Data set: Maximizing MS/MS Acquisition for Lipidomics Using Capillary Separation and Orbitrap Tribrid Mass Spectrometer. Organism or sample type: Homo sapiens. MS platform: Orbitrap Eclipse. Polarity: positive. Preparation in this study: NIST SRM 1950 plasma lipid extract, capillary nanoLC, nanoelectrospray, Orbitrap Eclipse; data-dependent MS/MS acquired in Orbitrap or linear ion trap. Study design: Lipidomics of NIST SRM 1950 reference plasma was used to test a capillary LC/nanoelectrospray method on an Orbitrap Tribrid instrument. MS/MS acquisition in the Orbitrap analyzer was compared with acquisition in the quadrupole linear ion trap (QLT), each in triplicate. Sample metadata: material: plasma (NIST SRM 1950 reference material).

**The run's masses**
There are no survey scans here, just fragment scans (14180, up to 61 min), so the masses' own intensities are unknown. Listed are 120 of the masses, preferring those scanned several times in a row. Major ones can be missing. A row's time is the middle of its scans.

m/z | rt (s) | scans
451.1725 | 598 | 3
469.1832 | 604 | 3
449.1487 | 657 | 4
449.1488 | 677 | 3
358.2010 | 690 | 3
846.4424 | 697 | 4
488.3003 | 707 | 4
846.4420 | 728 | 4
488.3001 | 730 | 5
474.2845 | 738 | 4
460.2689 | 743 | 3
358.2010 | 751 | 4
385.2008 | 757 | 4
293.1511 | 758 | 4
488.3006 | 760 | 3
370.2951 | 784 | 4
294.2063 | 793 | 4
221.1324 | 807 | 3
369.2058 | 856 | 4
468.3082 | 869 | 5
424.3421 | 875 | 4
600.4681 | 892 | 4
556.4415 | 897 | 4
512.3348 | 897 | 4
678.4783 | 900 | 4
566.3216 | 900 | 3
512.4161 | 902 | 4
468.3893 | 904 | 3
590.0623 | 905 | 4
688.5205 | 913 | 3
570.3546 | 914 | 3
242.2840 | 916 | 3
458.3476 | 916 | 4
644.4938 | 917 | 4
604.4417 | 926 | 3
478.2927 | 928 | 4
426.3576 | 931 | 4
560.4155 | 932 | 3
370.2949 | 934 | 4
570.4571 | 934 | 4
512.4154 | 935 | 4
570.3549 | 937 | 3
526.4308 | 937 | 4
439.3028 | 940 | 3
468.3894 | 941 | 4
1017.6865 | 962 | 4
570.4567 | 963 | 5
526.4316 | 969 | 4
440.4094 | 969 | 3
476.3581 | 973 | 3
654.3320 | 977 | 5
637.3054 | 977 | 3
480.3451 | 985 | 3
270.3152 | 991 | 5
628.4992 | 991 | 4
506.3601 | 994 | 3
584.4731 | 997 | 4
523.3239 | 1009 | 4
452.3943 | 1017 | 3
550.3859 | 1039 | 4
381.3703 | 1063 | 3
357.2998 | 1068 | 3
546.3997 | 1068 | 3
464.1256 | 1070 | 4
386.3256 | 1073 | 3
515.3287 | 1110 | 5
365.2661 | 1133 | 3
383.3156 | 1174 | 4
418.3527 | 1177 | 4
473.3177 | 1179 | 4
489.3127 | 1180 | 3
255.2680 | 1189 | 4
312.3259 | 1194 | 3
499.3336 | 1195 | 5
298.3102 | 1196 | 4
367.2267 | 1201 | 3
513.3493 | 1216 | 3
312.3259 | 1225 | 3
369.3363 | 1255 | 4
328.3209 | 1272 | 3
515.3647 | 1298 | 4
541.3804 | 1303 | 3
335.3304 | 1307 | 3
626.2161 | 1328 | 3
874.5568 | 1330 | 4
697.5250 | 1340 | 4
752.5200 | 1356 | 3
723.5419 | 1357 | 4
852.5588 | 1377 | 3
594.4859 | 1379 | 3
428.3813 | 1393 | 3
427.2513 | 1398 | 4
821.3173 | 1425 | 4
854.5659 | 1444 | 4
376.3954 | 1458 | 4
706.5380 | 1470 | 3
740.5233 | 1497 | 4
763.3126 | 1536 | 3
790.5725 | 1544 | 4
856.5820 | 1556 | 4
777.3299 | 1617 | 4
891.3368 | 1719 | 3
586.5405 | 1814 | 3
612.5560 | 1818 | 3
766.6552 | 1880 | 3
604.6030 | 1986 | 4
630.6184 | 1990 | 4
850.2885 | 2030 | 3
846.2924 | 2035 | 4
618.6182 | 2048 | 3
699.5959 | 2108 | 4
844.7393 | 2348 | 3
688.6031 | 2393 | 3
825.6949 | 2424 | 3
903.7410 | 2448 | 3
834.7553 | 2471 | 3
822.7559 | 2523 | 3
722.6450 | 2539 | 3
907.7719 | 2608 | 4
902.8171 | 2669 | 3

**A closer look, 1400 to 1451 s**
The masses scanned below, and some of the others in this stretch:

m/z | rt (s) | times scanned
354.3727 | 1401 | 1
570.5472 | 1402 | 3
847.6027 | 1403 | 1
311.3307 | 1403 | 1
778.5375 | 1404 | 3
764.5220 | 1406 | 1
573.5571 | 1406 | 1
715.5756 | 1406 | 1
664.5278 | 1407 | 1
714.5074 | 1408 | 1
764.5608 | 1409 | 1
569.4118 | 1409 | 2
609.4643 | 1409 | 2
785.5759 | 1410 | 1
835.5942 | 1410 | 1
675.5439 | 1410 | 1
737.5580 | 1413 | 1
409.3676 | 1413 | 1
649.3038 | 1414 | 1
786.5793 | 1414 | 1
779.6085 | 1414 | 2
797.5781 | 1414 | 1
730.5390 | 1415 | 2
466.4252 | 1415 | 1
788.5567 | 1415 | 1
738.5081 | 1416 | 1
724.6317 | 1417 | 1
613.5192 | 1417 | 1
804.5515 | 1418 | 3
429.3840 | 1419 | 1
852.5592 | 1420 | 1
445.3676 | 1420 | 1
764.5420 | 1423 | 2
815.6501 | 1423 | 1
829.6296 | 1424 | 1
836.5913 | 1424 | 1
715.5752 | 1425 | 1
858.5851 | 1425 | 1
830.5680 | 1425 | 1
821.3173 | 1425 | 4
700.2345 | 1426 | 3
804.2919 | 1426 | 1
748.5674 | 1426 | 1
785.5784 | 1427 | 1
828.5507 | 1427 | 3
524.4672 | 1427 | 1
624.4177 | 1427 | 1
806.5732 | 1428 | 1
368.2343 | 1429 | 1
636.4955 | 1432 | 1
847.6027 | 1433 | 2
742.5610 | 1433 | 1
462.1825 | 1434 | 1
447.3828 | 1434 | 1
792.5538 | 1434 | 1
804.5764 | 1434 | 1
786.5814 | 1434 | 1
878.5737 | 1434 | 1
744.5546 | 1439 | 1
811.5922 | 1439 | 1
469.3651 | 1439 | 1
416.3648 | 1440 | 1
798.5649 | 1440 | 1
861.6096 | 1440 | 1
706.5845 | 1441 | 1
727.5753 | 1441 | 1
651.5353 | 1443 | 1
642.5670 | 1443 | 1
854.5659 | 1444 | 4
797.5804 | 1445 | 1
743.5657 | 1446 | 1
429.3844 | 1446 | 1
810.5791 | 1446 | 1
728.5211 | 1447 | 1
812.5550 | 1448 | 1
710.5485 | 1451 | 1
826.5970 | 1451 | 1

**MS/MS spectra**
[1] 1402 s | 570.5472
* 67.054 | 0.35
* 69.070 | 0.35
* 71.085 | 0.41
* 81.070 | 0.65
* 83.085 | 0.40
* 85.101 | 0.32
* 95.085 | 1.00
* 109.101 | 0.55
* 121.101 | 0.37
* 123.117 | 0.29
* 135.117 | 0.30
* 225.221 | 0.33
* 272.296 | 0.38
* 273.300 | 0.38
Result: Small ions: 135.117 C10H15+, 123.117 C9H15+, 121.101 C9H13+, 109.101 C8H13+, 95.085 C7H11+, 85.101 C6H13+, 83.085 C6H11+, 81.070 C6H9+, 71.085 C5H11+, 69.070 C5H9+, 67.054 C5H7+. Formula candidates: C35H72NO4+, score 0.37. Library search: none.

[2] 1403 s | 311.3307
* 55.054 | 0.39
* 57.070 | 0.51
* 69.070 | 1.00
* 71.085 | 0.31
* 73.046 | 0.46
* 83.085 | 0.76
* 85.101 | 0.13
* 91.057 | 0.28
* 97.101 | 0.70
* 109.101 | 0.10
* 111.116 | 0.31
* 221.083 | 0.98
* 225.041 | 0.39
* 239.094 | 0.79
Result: Ion formula probably C21H43O+.
Structure candidates for C21H42O [M+H]+, most likely first: henicosan-7-one, CCCCCCCCCCCCCCC(=O)CCCCCC (0.05); henicosan-5-one, CCCCCCCCCCCCCCCCC(=O)CCCC (0.04); methylphytol, CCC(C)CCCC(C)CCCC(C)CCCC(C)=CCO (0.04); henicosan-9-one, CCCCCCCCCCCCC(=O)CCCCCCCC (0.03); not listed (0.84)
Peak formulas, by exact mass: 111.116: C8H15+; 109.101: C8H13+; 97.101: C7H13+; 85.101: C6H13+; 83.085: C6H11+; 71.085: C5H11+; 69.070: C5H9+; 57.070: C4H9+; 55.054: C4H7+

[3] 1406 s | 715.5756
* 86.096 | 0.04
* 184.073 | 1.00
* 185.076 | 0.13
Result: Fragments are those of a sphingomyelin. Mass fits SM 35:2;O2, C40H79N2O6P, as [M+H]+.
Peak formulas, by exact mass: 184.073: C5H15NO4P+

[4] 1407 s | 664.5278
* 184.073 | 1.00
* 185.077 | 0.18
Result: ether phosphatidylcholine; PC O-28:0; C36H74NO7P; [M+H]+.
Peak formulas, by exact mass: 184.073: C5H15NO4P+

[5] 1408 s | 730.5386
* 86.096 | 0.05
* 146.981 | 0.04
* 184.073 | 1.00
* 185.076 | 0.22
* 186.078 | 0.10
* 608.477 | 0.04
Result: Likely formula C40H76NO8P ([M+H]+, ion C40H77NO8P+). Likely class: Glycerophospholipids.
Peak formulas, by exact mass: 608.477: C36H67NO4P+ loss of C4H10O4; 184.073: C5H15NO4P+; 86.096: C5H12N+

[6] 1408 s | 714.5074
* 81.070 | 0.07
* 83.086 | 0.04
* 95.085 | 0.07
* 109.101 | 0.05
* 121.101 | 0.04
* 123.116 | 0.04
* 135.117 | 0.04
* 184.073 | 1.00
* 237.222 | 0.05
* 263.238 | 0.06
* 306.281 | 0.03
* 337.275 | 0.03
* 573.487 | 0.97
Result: Ion formula C39H73NO8P+; adduct and structure open. Likely class: Glycerophospholipids.
Peak formulas, by exact mass: 573.487: C37H65O4+ loss of C2H8NO4P; 184.073: C5H15NO4P+; 123.116: C9H15+; 121.101: C9H13+; 109.101: C8H13+; 95.085: C7H11+; 81.070: C6H9+

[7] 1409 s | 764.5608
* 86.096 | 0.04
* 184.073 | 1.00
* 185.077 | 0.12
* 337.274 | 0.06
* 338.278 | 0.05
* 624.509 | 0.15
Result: Lipid: PC O-36:6 (C44H78NO7P, [M+H]+). Only the total of carbons and double bonds is known.
Peak formulas, by exact mass: 624.509: C37H71NO4P+ loss of C7H8O3; 337.274: C21H37O3+; 184.073: C5H15NO4P+

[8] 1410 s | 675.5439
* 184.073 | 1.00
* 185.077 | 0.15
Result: sphingomyelin; SM 32:1;O2; C37H75N2O6P; [M+H]+.
Peak formulas, by exact mass: 184.073: C5H15NO4P+

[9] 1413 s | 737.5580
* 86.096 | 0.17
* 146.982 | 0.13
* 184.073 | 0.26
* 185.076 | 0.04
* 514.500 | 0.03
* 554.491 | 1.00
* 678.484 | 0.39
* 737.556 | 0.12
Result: Likely formula C40H79N2O6P ([M+Na]+, ion C40H79N2NaO6P+).
Peak formulas, by exact mass: 737.556: C40H79N2NaO6P+ precursor; 678.484: C37H70NNaO6P+ loss of C3H9N; 554.491: C37H64NO2+; 146.982: C2H5NaO4P+; 86.096: C5H12N+

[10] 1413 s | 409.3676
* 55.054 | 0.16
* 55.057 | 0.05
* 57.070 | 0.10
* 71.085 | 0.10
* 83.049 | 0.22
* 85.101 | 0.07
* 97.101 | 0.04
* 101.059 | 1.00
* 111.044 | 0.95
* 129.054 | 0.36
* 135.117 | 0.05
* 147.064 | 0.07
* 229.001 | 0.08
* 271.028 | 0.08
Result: Ion formula probably C26H49O3+.
Peak formulas, by exact mass: 135.117: C10H15+; 129.054: C6H9O3+; 111.044: C6H7O2+; 101.059: C5H9O2+; 97.101: C7H13+; 85.101: C6H13+; 83.049: C5H7O+; 71.085: C5H11+; 57.070: C4H9+; 55.054: C4H7+

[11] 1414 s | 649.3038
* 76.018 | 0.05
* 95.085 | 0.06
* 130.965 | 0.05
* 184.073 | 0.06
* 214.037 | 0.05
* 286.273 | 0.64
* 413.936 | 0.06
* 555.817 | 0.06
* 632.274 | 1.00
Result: Neutral losses: NH3 to 632.274. Small ions: 95.085 C7H11+. Formula candidates: C38H41N4O6+, score 0.14. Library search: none.

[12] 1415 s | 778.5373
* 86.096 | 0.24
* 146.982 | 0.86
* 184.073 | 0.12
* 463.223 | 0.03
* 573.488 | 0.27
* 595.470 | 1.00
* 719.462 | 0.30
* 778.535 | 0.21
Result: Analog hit: PC 34:1 | [M+Na]+ | delta -4.0313 | -H4. That gives C42H78NO8P ([M+Na]+). Reads as four fewer hydrogens (two more double bonds or rings).
Peak formulas, by exact mass: 778.535: C42H78NNaO8P+ precursor; 719.462: C39H69NaO8P+ loss of C3H9N; 573.488: C37H65O4+; 146.982: C2H5NaO4P+; 86.096: C5H12N+

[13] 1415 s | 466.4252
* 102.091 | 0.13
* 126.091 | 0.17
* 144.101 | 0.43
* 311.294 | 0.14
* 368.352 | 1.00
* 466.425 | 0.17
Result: Ion formula probably C29H56NO3+.
Structure candidates for C29H55NO3 [M+H]+, most likely first: CCCCCCCCCCCCCCCCCC(=O)OCCN1C(C)(C)CC(=O)CC1(C)C (in silico) (0.14); not listed (0.86)
Peak formulas, by exact mass: 466.425: C29H56NO3+ precursor; 368.352: C23H46NO2+ loss of C6H10O; 311.294: C20H39O2+ loss of C9H17NO; 144.101: C7H14NO2+; 126.091: C7H12NO+; 102.091: C5H12NO+

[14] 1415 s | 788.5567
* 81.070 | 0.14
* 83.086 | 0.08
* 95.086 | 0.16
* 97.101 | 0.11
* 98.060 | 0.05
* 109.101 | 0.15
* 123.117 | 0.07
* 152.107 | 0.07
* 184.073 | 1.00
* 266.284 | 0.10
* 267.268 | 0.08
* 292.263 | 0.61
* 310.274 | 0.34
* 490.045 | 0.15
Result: Ion formula probably C44H80NNaO7P+. This spectrum alone may not be enough to confirm it.
Peak formulas, by exact mass: 310.274: C19H36NO2+; 292.263: C19H34NO+; 267.268: C18H35O+; 266.284: C18H36N+; 152.107: C9H14NO+; 123.117: C9H15+; 109.101: C8H13+; 98.060: C5H8NO+; 97.101: C7H13+; 95.086: C7H11+; 83.086: C6H11+; 81.070: C6H9+

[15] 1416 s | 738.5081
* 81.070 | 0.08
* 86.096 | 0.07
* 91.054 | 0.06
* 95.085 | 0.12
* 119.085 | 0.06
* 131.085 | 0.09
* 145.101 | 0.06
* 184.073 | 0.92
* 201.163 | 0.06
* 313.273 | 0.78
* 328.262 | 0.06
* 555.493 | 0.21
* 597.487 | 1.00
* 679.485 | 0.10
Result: Ion formula C41H73NO8P+; adduct and structure open. Likely class: Glycerophospholipids.
Peak formulas, by exact mass: 597.487: C39H65O4+ loss of C2H8NO4P; 328.262: C22H34NO+; 313.273: C19H37O3+; 201.163: C15H21+; 184.073: C5H15NO4P+; 145.101: C11H13+; 131.085: C10H11+; 119.085: C9H11+; 95.085: C7H11+; 91.054: C7H7+; 86.096: C5H12N+; 81.070: C6H9+

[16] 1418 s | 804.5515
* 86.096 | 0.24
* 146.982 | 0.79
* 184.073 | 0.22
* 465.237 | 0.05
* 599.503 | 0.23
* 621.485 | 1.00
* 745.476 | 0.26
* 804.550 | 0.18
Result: Likely formula C44H80NO8P ([M+Na]+, ion C44H80NNaO8P+). Likely class: Glycerophospholipids.
Peak formulas, by exact mass: 804.550: C44H80NNaO8P+ precursor; 745.476: C41H71NaO8P+ loss of C3H9N; 599.503: C39H67O4+; 146.982: C2H5NaO4P+; 86.096: C5H12N+

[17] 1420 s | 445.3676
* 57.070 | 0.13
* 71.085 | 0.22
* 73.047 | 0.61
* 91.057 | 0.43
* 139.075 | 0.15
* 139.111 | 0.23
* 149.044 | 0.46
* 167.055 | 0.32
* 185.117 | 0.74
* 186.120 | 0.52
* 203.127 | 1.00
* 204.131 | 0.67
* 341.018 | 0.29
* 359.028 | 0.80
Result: Ion formula probably C29H49O3+. This spectrum alone may not be enough to confirm it. Much of the strong signal is not assigned to this ion.

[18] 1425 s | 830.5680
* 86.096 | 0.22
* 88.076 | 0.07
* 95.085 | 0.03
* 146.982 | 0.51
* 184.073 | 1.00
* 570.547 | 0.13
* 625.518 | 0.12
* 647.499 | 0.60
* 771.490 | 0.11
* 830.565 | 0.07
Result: Ion formula C46H82NNaO8P+; adduct and structure open. Likely class: Glycerophospholipids.
Peak formulas, by exact mass: 830.565: C46H82NNaO8P+ precursor; 771.490: C43H73NaO8P+ loss of C3H9N; 625.518: C41H69O4+; 146.982: C2H5NaO4P+; 88.076: C4H10NO+; 86.096: C5H12N+

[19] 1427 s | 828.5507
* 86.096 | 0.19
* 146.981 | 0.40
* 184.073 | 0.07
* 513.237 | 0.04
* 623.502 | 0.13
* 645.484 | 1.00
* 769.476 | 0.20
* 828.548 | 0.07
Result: Likely formula C46H80NO8P ([M+Na]+, ion C46H80NNaO8P+). Likely class: Glycerophospholipids.
Peak formulas, by exact mass: 828.548: C46H80NNaO8P+ precursor; 769.476: C43H71NaO8P+ loss of C3H9N; 623.502: C41H67O4+; 146.981: C2H5NaO4P+; 86.096: C5H12N+

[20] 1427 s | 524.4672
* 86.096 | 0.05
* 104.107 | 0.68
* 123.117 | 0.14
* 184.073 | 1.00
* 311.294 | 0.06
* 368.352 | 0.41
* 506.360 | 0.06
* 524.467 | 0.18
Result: Formula only (level 4): ion C32H62NO4+; adduct uncertain.
Peak formulas, by exact mass: 524.467: C32H62NO4+ precursor; 368.352: C23H46NO2+ loss of C9H16O2; 311.294: C20H39O2+; 123.117: C9H15+; 104.107: C5H14NO+; 86.096: C5H12N+

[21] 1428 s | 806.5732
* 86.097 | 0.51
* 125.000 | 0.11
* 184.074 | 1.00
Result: Lipid: PC 38:6 (C46H80NO8P, [M+H]+). Sum composition; the individual chains are not resolved.
Peak formulas, by exact mass: 125.000: C2H6O4P+; 86.097: C5H12N+

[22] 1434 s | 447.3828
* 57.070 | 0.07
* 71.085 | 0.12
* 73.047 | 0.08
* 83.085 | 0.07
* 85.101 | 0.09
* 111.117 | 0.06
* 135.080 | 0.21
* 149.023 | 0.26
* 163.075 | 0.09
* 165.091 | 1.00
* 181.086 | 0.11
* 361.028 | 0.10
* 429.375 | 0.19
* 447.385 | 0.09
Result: Ion formula C29H51O3+; adduct and structure open.
Peak formulas, by exact mass: 447.385: C29H51O3+ precursor; 181.086: C10H13O3+; 165.091: C10H13O2+; 163.075: C10H11O2+; 135.080: C9H11O+; 111.117: C8H15+; 85.101: C6H13+; 83.085: C6H11+; 71.085: C5H11+; 57.070: C4H9+

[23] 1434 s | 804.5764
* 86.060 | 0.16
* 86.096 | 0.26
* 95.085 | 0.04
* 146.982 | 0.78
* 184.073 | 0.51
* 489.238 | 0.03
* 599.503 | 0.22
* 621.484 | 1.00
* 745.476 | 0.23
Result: Small ions: 86.096 C5H12N+, 86.060 C4H8NO+. No confident formula. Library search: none.

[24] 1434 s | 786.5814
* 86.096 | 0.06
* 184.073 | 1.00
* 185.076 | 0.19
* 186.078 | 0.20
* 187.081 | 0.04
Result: Tentatively the lipid PE 38:4 (C43H78NO8P, [M+NH4]+). What was isolated is the M+1 isotope of that ion.

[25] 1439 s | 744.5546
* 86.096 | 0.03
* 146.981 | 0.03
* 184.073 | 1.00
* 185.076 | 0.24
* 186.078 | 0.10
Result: Likely formula C41H78NO8P ([M+H]+, ion C41H79NO8P+). Likely class: Glycerophospholipids.
Peak formulas, by exact mass: 184.073: C5H15NO4P+

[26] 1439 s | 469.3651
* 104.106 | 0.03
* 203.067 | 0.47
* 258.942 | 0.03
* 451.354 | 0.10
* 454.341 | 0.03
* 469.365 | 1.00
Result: Ion formula C29H50NaO3+; adduct and structure open. Another ion of the same compound would help confirm this.
Peak formulas, by exact mass: 469.365: C29H50NaO3+ precursor; 451.354: C29H48NaO2+ loss of H2O; 203.067: C10H12NaO3+

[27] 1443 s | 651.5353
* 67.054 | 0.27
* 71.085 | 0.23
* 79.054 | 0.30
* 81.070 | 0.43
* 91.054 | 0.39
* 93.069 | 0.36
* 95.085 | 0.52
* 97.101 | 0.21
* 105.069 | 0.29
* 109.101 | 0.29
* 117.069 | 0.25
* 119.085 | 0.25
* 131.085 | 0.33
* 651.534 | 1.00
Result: Likely formula C43H72O5 ([M+H-H2O]+, ion C43H71O4+). Likely class: Glycerolipids.
Peak formulas, by exact mass: 651.534: C43H71O4+ precursor; 131.085: C10H11+; 119.085: C9H11+; 117.069: C9H9+; 109.101: C8H13+; 105.069: C8H9+; 97.101: C7H13+; 95.085: C7H11+; 93.069: C7H9+; 91.054: C7H7+; 81.070: C6H9+; 79.054: C6H7+; 71.085: C5H11+; 67.054: C5H7+

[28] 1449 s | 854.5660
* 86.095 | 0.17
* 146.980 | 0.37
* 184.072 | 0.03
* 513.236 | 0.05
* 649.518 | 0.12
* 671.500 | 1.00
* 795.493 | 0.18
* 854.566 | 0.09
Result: Likely formula C48H82NO8P ([M+Na]+, ion C48H82NNaO8P+). Likely class: Glycerophospholipids.
Peak formulas, by exact mass: 854.566: C48H82NNaO8P+ precursor; 795.493: C45H73NaO8P+ loss of C3H9N; 649.518: C43H69O4+; 513.236: C27H39NaO6P+; 146.980: C2H5NaO4P+; 86.095: C5H12N+

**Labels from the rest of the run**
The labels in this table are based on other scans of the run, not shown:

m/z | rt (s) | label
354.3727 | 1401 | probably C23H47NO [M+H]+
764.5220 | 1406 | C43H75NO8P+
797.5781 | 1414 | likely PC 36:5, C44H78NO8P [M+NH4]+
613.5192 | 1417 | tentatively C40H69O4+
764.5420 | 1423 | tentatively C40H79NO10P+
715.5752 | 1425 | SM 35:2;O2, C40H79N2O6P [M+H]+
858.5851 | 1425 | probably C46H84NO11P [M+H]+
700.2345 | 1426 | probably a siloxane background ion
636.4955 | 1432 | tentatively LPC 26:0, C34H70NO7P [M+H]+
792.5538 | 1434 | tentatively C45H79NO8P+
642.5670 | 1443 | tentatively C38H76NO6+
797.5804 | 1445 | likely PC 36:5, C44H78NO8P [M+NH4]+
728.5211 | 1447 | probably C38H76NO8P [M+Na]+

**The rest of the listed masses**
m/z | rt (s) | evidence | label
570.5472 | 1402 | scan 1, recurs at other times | not assigned (perhaps background, or a peak's tail)
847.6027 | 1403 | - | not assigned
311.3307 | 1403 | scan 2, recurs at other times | tentatively C21H43O+ (perhaps background, or a peak's tail)
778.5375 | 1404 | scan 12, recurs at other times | probably C42H78NO8P [M+Na]+ (perhaps background, or a peak's tail)
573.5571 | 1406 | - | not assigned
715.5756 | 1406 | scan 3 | SM 35:2;O2, C40H79N2O6P [M+H]+
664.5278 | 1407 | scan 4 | PC O-28:0, C36H74NO7P [M+H]+
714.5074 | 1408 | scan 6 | C39H73NO8P+
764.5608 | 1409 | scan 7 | PC O-36:6, C44H78NO7P [M+H]+
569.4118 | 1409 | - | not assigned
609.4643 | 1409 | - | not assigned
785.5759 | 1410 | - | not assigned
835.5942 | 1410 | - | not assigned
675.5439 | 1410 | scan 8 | SM 32:1;O2, C37H75N2O6P [M+H]+
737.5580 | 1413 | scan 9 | probably C40H79N2O6P [M+Na]+
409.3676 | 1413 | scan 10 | tentatively C26H49O3+
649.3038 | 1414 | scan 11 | not assigned
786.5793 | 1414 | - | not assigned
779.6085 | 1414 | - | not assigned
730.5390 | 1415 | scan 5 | probably C40H76NO8P [M+H]+
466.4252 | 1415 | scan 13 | tentatively C29H56NO3+
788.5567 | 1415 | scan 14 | tentatively C44H80NNaO7P+
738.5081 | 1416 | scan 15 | C41H73NO8P+
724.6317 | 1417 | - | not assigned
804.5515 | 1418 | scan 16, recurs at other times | probably C44H80NO8P [M+Na]+ (perhaps background, or a peak's tail)
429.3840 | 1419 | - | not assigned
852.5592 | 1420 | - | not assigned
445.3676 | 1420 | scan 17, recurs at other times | tentatively C29H49O3+ (the spectrum may be mixed) (perhaps background, or a peak's tail)
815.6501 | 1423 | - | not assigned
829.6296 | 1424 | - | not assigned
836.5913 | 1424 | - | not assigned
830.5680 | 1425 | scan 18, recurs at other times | C46H82NNaO8P+ (perhaps background, or a peak's tail)
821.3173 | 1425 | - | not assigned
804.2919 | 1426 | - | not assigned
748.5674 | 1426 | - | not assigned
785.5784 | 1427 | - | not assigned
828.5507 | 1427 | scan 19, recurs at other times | probably C46H80NO8P [M+Na]+ (perhaps background, or a peak's tail)
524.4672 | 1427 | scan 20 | C32H62NO4+
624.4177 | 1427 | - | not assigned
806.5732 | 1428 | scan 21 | PC 38:6, C46H80NO8P [M+H]+
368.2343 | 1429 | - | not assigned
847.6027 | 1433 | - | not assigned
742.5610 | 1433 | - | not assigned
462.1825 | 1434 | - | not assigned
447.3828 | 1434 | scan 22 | C29H51O3+
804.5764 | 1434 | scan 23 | not assigned
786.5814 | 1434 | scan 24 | perhaps an isotope peak of C43H82N2O8P+
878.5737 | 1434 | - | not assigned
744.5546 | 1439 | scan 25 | probably C41H78NO8P [M+H]+
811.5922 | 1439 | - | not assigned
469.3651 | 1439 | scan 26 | probably C29H50NaO3+
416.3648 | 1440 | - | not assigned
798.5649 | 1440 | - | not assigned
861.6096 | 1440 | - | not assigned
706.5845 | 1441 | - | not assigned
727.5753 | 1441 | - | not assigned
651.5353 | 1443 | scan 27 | probably C43H72O5 [M+H-H2O]+
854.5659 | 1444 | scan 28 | probably C48H82NO8P [M+Na]+
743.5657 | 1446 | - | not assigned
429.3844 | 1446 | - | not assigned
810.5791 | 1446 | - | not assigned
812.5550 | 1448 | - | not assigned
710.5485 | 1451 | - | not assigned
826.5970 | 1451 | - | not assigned